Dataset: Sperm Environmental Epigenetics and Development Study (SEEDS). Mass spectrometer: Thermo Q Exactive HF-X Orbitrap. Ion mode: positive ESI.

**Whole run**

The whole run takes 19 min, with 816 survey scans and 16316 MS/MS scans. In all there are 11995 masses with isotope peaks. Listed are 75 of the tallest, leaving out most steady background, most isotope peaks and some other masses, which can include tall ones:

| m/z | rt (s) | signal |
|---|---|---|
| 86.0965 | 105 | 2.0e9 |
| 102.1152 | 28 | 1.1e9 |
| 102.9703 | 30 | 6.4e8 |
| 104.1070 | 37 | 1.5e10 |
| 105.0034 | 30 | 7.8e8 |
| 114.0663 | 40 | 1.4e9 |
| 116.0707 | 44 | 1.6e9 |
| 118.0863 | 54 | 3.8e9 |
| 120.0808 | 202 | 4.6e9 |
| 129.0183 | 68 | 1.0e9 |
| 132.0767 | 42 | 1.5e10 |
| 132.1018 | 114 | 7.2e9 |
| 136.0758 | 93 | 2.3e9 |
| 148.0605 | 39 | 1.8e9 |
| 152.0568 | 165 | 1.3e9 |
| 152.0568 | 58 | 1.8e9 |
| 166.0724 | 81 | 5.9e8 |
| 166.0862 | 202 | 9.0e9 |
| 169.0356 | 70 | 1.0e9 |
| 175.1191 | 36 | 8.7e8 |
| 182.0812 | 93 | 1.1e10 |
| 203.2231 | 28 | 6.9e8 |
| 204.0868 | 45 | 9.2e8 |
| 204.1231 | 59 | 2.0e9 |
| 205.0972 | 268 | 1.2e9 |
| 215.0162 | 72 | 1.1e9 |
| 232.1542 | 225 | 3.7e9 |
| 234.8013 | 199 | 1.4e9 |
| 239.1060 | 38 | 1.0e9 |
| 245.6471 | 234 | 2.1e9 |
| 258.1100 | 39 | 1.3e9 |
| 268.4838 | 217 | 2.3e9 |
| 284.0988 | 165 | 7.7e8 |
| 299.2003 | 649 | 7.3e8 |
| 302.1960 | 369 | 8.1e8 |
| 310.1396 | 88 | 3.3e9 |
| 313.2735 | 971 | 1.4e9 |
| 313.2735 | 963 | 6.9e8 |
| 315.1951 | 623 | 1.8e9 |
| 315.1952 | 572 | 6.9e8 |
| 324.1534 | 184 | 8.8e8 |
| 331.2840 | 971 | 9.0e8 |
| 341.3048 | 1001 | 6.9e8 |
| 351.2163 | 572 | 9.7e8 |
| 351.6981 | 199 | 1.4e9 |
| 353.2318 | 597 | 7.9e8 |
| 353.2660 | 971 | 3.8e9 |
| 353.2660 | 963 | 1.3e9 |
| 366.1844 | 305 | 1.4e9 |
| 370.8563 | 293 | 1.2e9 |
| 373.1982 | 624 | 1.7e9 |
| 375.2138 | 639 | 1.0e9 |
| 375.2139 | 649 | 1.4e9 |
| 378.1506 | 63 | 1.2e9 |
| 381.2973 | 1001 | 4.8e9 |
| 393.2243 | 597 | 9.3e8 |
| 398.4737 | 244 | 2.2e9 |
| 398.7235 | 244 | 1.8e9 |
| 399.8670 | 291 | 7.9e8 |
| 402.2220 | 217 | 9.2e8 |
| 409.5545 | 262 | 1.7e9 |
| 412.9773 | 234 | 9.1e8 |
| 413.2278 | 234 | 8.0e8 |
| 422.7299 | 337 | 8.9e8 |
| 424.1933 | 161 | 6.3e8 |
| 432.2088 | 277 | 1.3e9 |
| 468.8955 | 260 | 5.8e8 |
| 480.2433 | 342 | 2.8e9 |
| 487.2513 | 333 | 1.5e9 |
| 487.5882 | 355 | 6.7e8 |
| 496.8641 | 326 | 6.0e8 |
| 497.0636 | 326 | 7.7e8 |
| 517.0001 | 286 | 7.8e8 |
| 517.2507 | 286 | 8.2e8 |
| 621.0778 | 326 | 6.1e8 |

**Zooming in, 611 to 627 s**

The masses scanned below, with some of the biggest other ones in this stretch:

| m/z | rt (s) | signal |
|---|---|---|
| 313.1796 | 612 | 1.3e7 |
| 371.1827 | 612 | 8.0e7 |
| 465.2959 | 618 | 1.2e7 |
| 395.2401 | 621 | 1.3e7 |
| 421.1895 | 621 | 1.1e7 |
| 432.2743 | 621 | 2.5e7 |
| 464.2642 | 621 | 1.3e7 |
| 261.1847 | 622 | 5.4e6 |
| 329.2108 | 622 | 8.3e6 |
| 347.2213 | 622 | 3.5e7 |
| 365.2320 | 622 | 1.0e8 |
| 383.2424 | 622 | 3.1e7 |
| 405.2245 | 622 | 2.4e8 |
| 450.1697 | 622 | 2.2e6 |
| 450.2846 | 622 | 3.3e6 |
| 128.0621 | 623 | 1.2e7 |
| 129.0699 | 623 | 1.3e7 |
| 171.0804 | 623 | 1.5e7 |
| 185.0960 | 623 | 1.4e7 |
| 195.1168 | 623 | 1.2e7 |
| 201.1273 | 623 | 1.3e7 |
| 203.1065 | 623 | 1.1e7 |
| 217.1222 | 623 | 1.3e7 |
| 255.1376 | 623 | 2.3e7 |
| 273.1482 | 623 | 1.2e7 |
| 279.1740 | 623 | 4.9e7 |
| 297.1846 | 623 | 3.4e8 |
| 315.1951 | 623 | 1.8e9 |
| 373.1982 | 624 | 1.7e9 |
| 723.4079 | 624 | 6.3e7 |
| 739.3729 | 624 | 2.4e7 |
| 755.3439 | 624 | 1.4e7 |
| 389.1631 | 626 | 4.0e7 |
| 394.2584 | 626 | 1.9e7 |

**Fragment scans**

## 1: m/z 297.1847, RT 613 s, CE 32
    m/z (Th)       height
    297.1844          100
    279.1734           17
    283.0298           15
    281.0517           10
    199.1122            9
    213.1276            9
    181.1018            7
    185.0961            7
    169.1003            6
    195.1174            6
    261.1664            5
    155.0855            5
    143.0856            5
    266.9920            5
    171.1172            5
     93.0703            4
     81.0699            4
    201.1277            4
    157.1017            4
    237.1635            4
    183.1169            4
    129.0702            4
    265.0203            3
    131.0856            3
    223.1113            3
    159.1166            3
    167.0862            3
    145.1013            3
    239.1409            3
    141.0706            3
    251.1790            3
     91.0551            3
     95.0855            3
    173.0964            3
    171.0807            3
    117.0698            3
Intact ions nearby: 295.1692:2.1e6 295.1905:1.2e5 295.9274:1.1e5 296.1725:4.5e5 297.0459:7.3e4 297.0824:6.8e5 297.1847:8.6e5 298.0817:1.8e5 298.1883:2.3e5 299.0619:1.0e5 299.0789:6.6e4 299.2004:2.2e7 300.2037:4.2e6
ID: Best ion formula, uncertain: C20H25O2+.
Peak formulas, by exact mass:
- 297.1844 = C20H25O2+ precursor
- 251.1790 = C19H23+
- 237.1635 = C18H21+
- 223.1113 = C16H15O+
- 213.1276 = C15H17O+
- 201.1277 = C14H17O+
- 199.1122 = C14H15O+
- 195.1174 = C15H15+
- 185.0961 = C13H13O+
- 183.1169 = C14H15+
- 181.1018 = C14H13+
- 173.0964 = C12H13O+
- 171.1172 = C13H15+
- 171.0807 = C12H11O+
- 167.0862 = C13H11+
- 159.1166 = C12H15+
- 157.1017 = C12H13+
- 155.0855 = C12H11+
- 145.1013 = C11H13+
- 143.0856 = C11H11+
- 141.0706 = C11H9+
- 131.0856 = C10H11+
- 129.0702 = C10H9+
- 117.0698 = C9H9+
- 95.0855 = C7H11+
- 93.0703 = C7H9+
- 91.0551 = C7H7+
- 81.0699 = C6H9+

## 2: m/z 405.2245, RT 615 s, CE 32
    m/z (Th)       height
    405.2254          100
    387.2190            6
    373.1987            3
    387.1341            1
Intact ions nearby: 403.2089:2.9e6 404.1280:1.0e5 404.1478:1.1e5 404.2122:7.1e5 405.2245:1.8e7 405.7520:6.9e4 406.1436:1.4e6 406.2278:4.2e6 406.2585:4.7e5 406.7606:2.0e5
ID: Best ion formula, uncertain: C21H34NaO6+.

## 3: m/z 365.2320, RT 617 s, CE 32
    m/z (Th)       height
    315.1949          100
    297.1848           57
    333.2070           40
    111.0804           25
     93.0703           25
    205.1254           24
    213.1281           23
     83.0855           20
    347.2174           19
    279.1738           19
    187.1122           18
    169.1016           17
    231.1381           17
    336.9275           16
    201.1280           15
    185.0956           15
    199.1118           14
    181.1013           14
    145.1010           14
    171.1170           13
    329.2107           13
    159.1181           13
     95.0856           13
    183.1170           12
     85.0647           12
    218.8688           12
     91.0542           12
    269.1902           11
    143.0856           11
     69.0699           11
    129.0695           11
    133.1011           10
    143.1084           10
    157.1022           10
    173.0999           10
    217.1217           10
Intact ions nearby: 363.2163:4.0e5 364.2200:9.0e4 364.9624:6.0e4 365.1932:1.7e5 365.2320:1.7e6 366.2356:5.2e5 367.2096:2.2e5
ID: Composition C21H33O5+; not identified further.
Peak formulas, by exact mass:
- 333.2070 = C20H29O4+
- 329.2107 = C21H29O3+
- 315.1949 = C20H27O3+
- 297.1848 = C20H25O2+
- 279.1738 = C20H23O+
- 269.1902 = C19H25O+
- 231.1381 = C15H19O2+
- 217.1217 = C14H17O2+
- 201.1280 = C14H17O+
- 199.1118 = C14H15O+
- 187.1122 = C13H15O+
- 185.0956 = C13H13O+
- 183.1170 = C14H15+
- 181.1013 = C14H13+
- 171.1170 = C13H15+
- 169.1016 = C13H13+
- 157.1022 = C12H13+
- 145.1010 = C11H13+
- 143.0856 = C11H11+
- 133.1011 = C10H13+
- 129.0695 = C10H9+
- 111.0804 = C7H11O+
- 95.0856 = C7H11+
- 93.0703 = C7H9+
- 91.0542 = C7H7+
- 85.0647 = C5H9O+
- 83.0855 = C6H11+
- 69.0699 = C5H9+

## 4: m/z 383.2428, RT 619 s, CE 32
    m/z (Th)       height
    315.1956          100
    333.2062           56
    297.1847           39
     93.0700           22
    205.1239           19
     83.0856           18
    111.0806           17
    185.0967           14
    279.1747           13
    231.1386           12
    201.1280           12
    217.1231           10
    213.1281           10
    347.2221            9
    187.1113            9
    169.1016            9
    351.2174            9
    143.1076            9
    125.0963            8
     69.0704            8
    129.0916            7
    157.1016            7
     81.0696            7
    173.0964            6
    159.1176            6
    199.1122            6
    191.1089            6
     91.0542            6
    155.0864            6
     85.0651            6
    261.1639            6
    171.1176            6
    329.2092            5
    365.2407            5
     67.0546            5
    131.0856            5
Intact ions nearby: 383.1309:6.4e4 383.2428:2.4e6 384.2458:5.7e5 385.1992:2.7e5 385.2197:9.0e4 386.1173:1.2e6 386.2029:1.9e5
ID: Ion C21H35O6+, likely [M+H]+ of C21H34O6; structure open.
Peak formulas, by exact mass:
- 351.2174 = C20H31O5+
- 347.2221 = C21H31O4+
- 333.2062 = C20H29O4+
- 315.1956 = C20H27O3+
- 297.1847 = C20H25O2+
- 279.1747 = C20H23O+
- 201.1280 = C14H17O+
- 199.1122 = C14H15O+
- 187.1113 = C13H15O+
- 185.0967 = C13H13O+
- 173.0964 = C12H13O+
- 171.1176 = C13H15+
- 169.1016 = C13H13+
- 159.1176 = C12H15+
- 157.1016 = C12H13+
- 155.0864 = C12H11+
- 143.1076 = C8H15O2+
- 131.0856 = C10H11+
- 129.0916 = C7H13O2+
- 125.0963 = C8H13O+
- 111.0806 = C7H11O+
- 93.0700 = C7H9+
- 91.0542 = C7H7+
- 85.0651 = C5H9O+
- 83.0856 = C6H11+
- 81.0696 = C6H9+
- 69.0704 = C5H9+
- 67.0546 = C5H7+

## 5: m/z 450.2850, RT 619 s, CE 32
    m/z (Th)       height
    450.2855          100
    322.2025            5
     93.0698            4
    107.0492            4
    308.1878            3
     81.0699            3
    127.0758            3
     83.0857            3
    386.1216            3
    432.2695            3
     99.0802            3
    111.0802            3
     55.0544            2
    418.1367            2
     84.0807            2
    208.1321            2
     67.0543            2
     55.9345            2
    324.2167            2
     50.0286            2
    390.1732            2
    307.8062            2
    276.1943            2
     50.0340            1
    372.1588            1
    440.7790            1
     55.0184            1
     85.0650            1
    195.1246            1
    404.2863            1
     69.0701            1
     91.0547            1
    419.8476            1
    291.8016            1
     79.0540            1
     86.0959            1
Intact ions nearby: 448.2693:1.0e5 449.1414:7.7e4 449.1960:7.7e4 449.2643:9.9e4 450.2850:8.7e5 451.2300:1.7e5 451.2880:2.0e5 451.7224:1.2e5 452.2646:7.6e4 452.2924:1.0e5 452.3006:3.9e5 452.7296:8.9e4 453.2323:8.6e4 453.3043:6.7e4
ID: Best ion formula, uncertain: C25H40NO6+.
Peak formulas, by exact mass:
- 450.2855 = C25H40NO6+ precursor
- 324.2167 = C18H30NO4+
- 322.2025 = C18H28NO4+
- 195.1246 = C11H17NO2+•
- 127.0758 = C7H11O2+
- 111.0802 = C7H11O+
- 107.0492 = C7H7O+
- 99.0802 = C6H11O+
- 93.0698 = C7H9+
- 91.0547 = C7H7+
- 86.0959 = C5H12N+
- 85.0650 = C5H9O+
- 84.0807 = C5H10N+
- 83.0857 = C6H11+
- 81.0699 = C6H9+
- 79.0540 = C6H7+
- 69.0701 = C5H9+
- 67.0543 = C5H7+
- 55.0544 = C4H7+
- 55.0184 = C3H3O+

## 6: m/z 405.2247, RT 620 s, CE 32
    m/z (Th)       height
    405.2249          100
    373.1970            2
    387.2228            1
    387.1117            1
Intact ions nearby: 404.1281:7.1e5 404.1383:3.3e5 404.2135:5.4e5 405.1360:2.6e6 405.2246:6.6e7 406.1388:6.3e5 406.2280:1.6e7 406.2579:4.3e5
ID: Elutes with scan 4, and the two masses fit one molecule, C21H34O6, as [M+H]+ there and [M+Na]+ here. That would make the ion C21H34NaO6+.

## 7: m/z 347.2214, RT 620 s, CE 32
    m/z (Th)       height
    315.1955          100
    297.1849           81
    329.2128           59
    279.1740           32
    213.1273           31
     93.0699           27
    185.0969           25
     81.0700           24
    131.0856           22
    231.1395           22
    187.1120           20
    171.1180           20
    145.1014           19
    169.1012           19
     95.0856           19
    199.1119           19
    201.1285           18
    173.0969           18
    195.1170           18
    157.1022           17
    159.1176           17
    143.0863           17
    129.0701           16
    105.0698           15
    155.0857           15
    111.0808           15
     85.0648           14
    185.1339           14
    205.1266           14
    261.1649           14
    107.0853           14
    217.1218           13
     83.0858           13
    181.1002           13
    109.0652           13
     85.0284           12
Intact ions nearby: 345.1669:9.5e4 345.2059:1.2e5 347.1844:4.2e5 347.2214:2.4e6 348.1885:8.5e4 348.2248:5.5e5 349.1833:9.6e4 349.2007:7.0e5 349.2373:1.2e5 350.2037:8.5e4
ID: Comes out with scan 4, and the two masses fit one molecule, C21H34O6, as [M+H]+ there and [M+H-2H2O]+ here. Without that clue: Neutral losses: CH4O to 315.1955. Small ions: 169.1012 C13H13+, 155.0857 C12H11+, 145.1014 C11H13+, 131.0856 C10H11+, 129.0701 C10H9+, 111.0808 C7H11O+, 109.0652 C7H9O+, 107.0853 C8H11+, 105.0698 C8H9+, 95.0856 C7H11+, 93.0699 C7H9+, 85.0648 C5H9O+, 85.0284 C4H5O2+, 83.0858 C6H11+, 81.0700 C6H9+.

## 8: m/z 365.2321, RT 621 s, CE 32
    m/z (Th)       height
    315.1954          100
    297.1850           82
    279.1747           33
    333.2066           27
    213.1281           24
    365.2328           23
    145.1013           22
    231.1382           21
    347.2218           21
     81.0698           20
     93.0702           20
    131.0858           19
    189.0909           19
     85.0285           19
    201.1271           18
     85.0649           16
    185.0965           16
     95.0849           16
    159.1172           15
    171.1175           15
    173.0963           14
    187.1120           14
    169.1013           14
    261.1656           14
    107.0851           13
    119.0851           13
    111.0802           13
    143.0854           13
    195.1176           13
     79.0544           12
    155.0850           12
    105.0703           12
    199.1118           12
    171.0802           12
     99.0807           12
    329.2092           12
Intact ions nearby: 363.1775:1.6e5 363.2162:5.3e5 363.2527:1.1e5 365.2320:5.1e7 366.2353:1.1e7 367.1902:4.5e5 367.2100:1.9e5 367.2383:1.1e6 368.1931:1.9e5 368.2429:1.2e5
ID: Appears at about the same time as scan 4, and together they fit one molecule, C21H34O6, as [M+H]+ there and [M+H-H2O]+ here. So this ion is probably C21H33O5+.
Peak formulas, by exact mass:
- 365.2328 = C21H33O5+ precursor
- 347.2218 = C21H31O4+
- 333.2066 = C20H29O4+
- 315.1954 = C20H27O3+
- 297.1850 = C20H25O2+
- 279.1747 = C20H23O+
- 231.1382 = C15H19O2+
- 201.1271 = C14H17O+
- 199.1118 = C14H15O+
- 195.1176 = C15H15+
- 189.0909 = C12H13O2+
- 187.1120 = C13H15O+
- 185.0965 = C13H13O+
- 173.0963 = C12H13O+
- 171.1175 = C13H15+
- 171.0802 = C12H11O+
- 169.1013 = C13H13+
- 159.1172 = C12H15+
- 155.0850 = C12H11+
- 145.1013 = C11H13+
- 143.0854 = C11H11+
- 131.0858 = C10H11+
- 119.0851 = C9H11+
- 111.0802 = C7H11O+
- 107.0851 = C8H11+
- 105.0703 = C8H9+
- 99.0807 = C6H11O+
- 95.0849 = C7H11+
- 93.0702 = C7H9+
- 85.0649 = C5H9O+
- 85.0285 = C4H5O2+
- 81.0698 = C6H9+
- 79.0544 = C6H7+

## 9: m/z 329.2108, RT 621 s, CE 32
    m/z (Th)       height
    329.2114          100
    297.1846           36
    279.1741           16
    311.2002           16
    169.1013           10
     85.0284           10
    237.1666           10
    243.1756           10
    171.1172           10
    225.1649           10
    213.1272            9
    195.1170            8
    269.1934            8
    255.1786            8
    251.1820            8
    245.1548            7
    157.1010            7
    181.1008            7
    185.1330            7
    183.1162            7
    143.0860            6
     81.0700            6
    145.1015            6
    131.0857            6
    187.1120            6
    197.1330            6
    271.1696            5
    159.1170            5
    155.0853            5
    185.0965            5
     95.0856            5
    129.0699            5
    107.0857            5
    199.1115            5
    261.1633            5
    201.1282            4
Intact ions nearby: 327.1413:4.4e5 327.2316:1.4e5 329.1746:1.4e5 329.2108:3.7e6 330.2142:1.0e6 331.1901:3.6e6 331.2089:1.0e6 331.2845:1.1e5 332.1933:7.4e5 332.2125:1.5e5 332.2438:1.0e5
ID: Appears at about the same time as scan 3, and the two masses fit one molecule, C21H32O5, as [M+H]+ there and [M+H-2H2O]+ here. That would make the ion C21H29O3+.
Peak formulas, by exact mass:
- 329.2114 = C21H29O3+ precursor
- 311.2002 = C21H27O2+
- 297.1846 = C20H25O2+
- 279.1741 = C20H23O+
- 271.1696 = C18H23O2+
- 261.1633 = C20H21+
- 245.1548 = C16H21O2+
- 225.1649 = C17H21+
- 213.1272 = C15H17O+
- 201.1282 = C14H17O+
- 199.1115 = C14H15O+
- 197.1330 = C15H17+
- 195.1170 = C15H15+
- 187.1120 = C13H15O+
- 185.1330 = C14H17+
- 185.0965 = C13H13O+
- 183.1162 = C14H15+
- 181.1008 = C14H13+
- 171.1172 = C13H15+
- 169.1013 = C13H13+
- 159.1170 = C12H15+
- 157.1010 = C12H13+
- 155.0853 = C12H11+
- 145.1015 = C11H13+
- 143.0860 = C11H11+
- 131.0857 = C10H11+
- 129.0699 = C10H9+
- 107.0857 = C8H11+
- 95.0856 = C7H11+
- 85.0284 = C4H5O2+
- 81.0700 = C6H9+

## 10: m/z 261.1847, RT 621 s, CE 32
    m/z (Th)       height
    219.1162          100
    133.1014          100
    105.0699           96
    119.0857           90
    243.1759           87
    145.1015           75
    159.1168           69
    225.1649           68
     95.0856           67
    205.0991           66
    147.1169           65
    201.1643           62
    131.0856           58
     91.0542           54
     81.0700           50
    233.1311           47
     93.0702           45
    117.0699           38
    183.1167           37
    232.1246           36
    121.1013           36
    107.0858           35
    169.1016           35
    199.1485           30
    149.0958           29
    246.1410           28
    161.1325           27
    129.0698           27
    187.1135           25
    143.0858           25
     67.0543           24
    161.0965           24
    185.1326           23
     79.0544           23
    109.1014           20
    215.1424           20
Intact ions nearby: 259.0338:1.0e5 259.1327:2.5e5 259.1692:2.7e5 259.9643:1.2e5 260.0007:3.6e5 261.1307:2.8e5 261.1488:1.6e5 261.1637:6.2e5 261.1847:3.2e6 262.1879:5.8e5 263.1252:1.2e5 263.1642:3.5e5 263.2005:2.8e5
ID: Composition C17H25O2+; not identified further.
Peak formulas, by exact mass:
- 225.1649 = C17H21+
- 215.1424 = C15H19O+
- 201.1643 = C15H21+
- 199.1485 = C15H19+
- 185.1326 = C14H17+
- 183.1167 = C14H15+
- 161.1325 = C12H17+
- 161.0965 = C11H13O+
- 159.1168 = C12H15+
- 149.0958 = C10H13O+
- 147.1169 = C11H15+
- 145.1015 = C11H13+
- 143.0858 = C11H11+
- 133.1014 = C10H13+
- 131.0856 = C10H11+
- 129.0698 = C10H9+
- 121.1013 = C9H13+
- 119.0857 = C9H11+
- 117.0699 = C9H9+
- 109.1014 = C8H13+
- 107.0858 = C8H11+
- 105.0699 = C8H9+
- 95.0856 = C7H11+
- 93.0702 = C7H9+
- 91.0542 = C7H7+
- 81.0700 = C6H9+
- 79.0544 = C6H7+
- 67.0543 = C5H7+

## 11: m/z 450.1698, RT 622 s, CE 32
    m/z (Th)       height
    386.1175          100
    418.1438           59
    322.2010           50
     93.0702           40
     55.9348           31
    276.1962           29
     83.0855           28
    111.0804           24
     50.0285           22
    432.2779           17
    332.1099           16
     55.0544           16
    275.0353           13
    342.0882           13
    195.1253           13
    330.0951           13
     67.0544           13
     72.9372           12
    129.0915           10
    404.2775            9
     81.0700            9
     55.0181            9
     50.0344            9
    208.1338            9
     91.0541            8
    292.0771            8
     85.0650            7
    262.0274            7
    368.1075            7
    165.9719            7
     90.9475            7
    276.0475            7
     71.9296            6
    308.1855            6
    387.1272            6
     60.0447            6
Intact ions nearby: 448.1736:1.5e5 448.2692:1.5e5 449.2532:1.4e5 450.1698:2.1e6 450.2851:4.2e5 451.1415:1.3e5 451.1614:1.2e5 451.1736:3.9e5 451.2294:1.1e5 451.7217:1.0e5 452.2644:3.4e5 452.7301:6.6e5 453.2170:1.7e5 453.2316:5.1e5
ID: Candidate ion formulas, none certain: C21H28N3O6S+, score 0.24. Neutral losses: CH4O to 418.1438. Small ions: 129.0915 C7H13O2+, 111.0804 C7H11O+, 93.0702 C7H9+, 91.0541 C7H7+, 85.0650 C5H9O+, 83.0855 C6H11+, 81.0700 C6H9+, 67.0544 C5H7+, 60.0447 C2H6NO+, 55.0544 C4H7+, 55.0181 C3H3O+.

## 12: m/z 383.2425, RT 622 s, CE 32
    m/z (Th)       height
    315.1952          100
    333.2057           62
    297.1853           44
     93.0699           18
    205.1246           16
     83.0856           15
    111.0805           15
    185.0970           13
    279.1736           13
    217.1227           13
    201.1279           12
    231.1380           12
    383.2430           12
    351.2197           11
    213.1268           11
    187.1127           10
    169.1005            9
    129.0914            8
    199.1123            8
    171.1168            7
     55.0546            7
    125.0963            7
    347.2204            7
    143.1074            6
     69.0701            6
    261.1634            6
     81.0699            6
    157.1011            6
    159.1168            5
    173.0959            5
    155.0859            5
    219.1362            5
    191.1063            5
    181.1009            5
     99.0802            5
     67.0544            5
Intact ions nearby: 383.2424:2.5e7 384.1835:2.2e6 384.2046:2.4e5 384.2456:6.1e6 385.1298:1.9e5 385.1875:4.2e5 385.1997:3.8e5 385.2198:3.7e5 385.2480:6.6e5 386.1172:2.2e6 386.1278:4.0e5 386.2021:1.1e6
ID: Best ion formula, uncertain: C21H35O6+.
Peak formulas, by exact mass:
- 383.2430 = C21H35O6+ precursor
- 333.2057 = C20H29O4+
- 315.1952 = C20H27O3+
- 297.1853 = C20H25O2+
- 279.1736 = C20H23O+
- 201.1279 = C14H17O+
- 199.1123 = C14H15O+
- 191.1063 = C12H15O2+
- 187.1127 = C13H15O+
- 185.0970 = C13H13O+
- 181.1009 = C14H13+
- 173.0959 = C12H13O+
- 171.1168 = C13H15+
- 169.1005 = C13H13+
- 159.1168 = C12H15+
- 157.1011 = C12H13+
- 155.0859 = C12H11+
- 143.1074 = C8H15O2+
- 129.0914 = C7H13O2+
- 125.0963 = C8H13O+
- 111.0805 = C7H11O+
- 99.0802 = C6H11O+
- 93.0699 = C7H9+
- 83.0856 = C6H11+
- 81.0699 = C6H9+
- 69.0701 = C5H9+
- 67.0544 = C5H7+
- 55.0546 = C4H7+

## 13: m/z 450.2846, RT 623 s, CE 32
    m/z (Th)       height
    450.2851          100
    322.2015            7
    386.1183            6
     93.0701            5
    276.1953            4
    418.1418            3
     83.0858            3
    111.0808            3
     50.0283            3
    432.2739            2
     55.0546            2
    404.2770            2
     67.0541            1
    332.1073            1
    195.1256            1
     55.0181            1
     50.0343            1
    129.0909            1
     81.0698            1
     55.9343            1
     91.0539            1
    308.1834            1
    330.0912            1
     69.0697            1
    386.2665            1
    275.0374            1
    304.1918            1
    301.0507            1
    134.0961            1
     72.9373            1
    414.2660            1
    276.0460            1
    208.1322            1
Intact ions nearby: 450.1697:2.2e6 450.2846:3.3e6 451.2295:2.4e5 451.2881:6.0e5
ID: Best ion formula, uncertain: C25H40NO6+.
Peak formulas, by exact mass:
- 450.2851 = C25H40NO6+ precursor
- 432.2739 = C25H38NO5+
- 322.2015 = C18H28NO4+
- 304.1918 = C18H26NO3+
- 276.1953 = C17H26NO2+
- 195.1256 = C11H17NO2+•
- 134.0961 = C9H12N+
- 129.0909 = C7H13O2+
- 111.0808 = C7H11O+
- 93.0701 = C7H9+
- 91.0539 = C7H7+
- 83.0858 = C6H11+
- 81.0698 = C6H9+
- 69.0697 = C5H9+
- 67.0541 = C5H7+
- 55.0546 = C4H7+
- 55.0181 = C3H3O+

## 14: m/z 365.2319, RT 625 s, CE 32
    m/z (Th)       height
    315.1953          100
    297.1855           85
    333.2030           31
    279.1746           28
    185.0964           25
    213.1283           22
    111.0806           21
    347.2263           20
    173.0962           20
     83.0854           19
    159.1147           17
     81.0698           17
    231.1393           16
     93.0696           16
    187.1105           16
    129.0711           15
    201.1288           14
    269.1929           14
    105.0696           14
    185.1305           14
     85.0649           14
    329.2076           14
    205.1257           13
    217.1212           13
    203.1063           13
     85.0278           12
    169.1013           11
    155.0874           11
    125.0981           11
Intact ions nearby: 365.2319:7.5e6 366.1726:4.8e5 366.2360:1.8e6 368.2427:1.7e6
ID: Comes out with scan 4, and the two masses fit one molecule, C21H34O6, as [M+H]+ there and [M+H-H2O]+ here. So this ion is probably C21H33O5+.
Peak formulas, by exact mass:
- 315.1953 = C20H27O3+
- 297.1855 = C20H25O2+
- 279.1746 = C20H23O+
- 203.1063 = C13H15O2+
- 185.0964 = C13H13O+
- 173.0962 = C12H13O+
- 169.1013 = C13H13+
- 111.0806 = C7H11O+
- 105.0696 = C8H9+
- 93.0696 = C7H9+
- 85.0649 = C5H9O+
- 85.0278 = C4H5O2+
- 83.0854 = C6H11+
- 81.0698 = C6H9+

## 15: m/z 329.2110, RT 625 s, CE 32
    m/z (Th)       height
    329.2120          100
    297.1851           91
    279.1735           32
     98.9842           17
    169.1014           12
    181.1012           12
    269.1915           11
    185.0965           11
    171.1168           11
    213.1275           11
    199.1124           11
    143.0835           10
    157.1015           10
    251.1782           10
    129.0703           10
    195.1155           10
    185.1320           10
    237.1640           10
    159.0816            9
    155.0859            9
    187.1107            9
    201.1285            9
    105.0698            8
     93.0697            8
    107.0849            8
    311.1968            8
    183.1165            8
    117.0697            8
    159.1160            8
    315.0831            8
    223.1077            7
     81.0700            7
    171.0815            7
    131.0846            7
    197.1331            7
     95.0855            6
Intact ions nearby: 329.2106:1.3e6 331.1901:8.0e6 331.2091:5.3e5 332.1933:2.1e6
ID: Comes out with scan 3, and the two masses fit one molecule, C21H32O5, as [M+H]+ there and [M+H-2H2O]+ here. That would make the ion C21H29O3+.
Peak formulas, by exact mass:
- 329.2120 = C21H29O3+ precursor
- 297.1851 = C20H25O2+
- 279.1735 = C20H23O+
- 237.1640 = C18H21+
- 213.1275 = C15H17O+
- 201.1285 = C14H17O+
- 199.1124 = C14H15O+
- 197.1331 = C15H17+
- 185.1320 = C14H17+
- 185.0965 = C13H13O+
- 183.1165 = C14H15+
- 181.1012 = C14H13+
- 171.1168 = C13H15+
- 169.1014 = C13H13+
- 157.1015 = C12H13+
- 155.0859 = C12H11+
- 105.0698 = C8H9+
- 95.0855 = C7H11+
- 93.0697 = C7H9+

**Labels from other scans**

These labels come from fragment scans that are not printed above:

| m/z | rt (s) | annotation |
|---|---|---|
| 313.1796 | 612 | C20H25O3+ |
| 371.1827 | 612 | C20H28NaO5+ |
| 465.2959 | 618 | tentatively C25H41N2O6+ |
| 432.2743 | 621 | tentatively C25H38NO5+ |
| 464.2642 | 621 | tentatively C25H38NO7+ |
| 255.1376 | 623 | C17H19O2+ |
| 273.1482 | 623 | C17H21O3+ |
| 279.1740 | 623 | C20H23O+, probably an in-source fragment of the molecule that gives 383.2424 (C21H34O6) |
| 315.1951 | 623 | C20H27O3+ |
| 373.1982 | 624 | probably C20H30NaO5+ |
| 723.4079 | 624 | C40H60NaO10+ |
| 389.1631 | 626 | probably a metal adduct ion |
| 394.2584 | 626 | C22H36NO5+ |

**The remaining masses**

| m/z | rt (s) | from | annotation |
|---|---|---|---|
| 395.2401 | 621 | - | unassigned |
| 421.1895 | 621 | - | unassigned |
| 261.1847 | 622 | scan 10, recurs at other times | C17H25O2+ (perhaps background, or a peak's tail) |
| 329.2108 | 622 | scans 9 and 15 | C21H29O3+ |
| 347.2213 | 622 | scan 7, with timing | probably [M+H-2H2O]+ of the molecule that gives 383.2424 (C21H34O6) |
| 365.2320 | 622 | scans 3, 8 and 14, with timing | probably [M+H-H2O]+ of the molecule that gives 383.2424 (C21H34O6) |
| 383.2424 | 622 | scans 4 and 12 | probably C21H34O6 [M+H]+ |
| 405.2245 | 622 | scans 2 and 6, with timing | probably [M+Na]+ of the molecule that gives 383.2424 (C21H34O6) |
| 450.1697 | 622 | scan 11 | unassigned |
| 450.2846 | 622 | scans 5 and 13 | tentatively C25H40NO6+ |
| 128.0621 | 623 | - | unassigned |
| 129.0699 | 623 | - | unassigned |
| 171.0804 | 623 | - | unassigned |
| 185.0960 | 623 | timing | probably an in-source fragment of the molecule that gives 383.2424 (C21H34O6) |
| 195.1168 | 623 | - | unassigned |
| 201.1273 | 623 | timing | probably an in-source fragment of the molecule that gives 383.2424 (C21H34O6) |
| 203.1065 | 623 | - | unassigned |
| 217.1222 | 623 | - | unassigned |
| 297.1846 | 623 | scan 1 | tentatively C20H25O2+ |
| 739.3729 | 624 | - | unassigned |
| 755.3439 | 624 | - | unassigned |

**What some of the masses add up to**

- At 622 s, 7 masses probably come from one molecule, C21H34O6: 383.2424 [M+H]+, 405.2245 [M+Na]+, 365.2320 [M+H-H2O]+, 347.2213 [M+H-2H2O]+, 185.0960 fragment, 201.1273 fragment and 279.1740 fragment.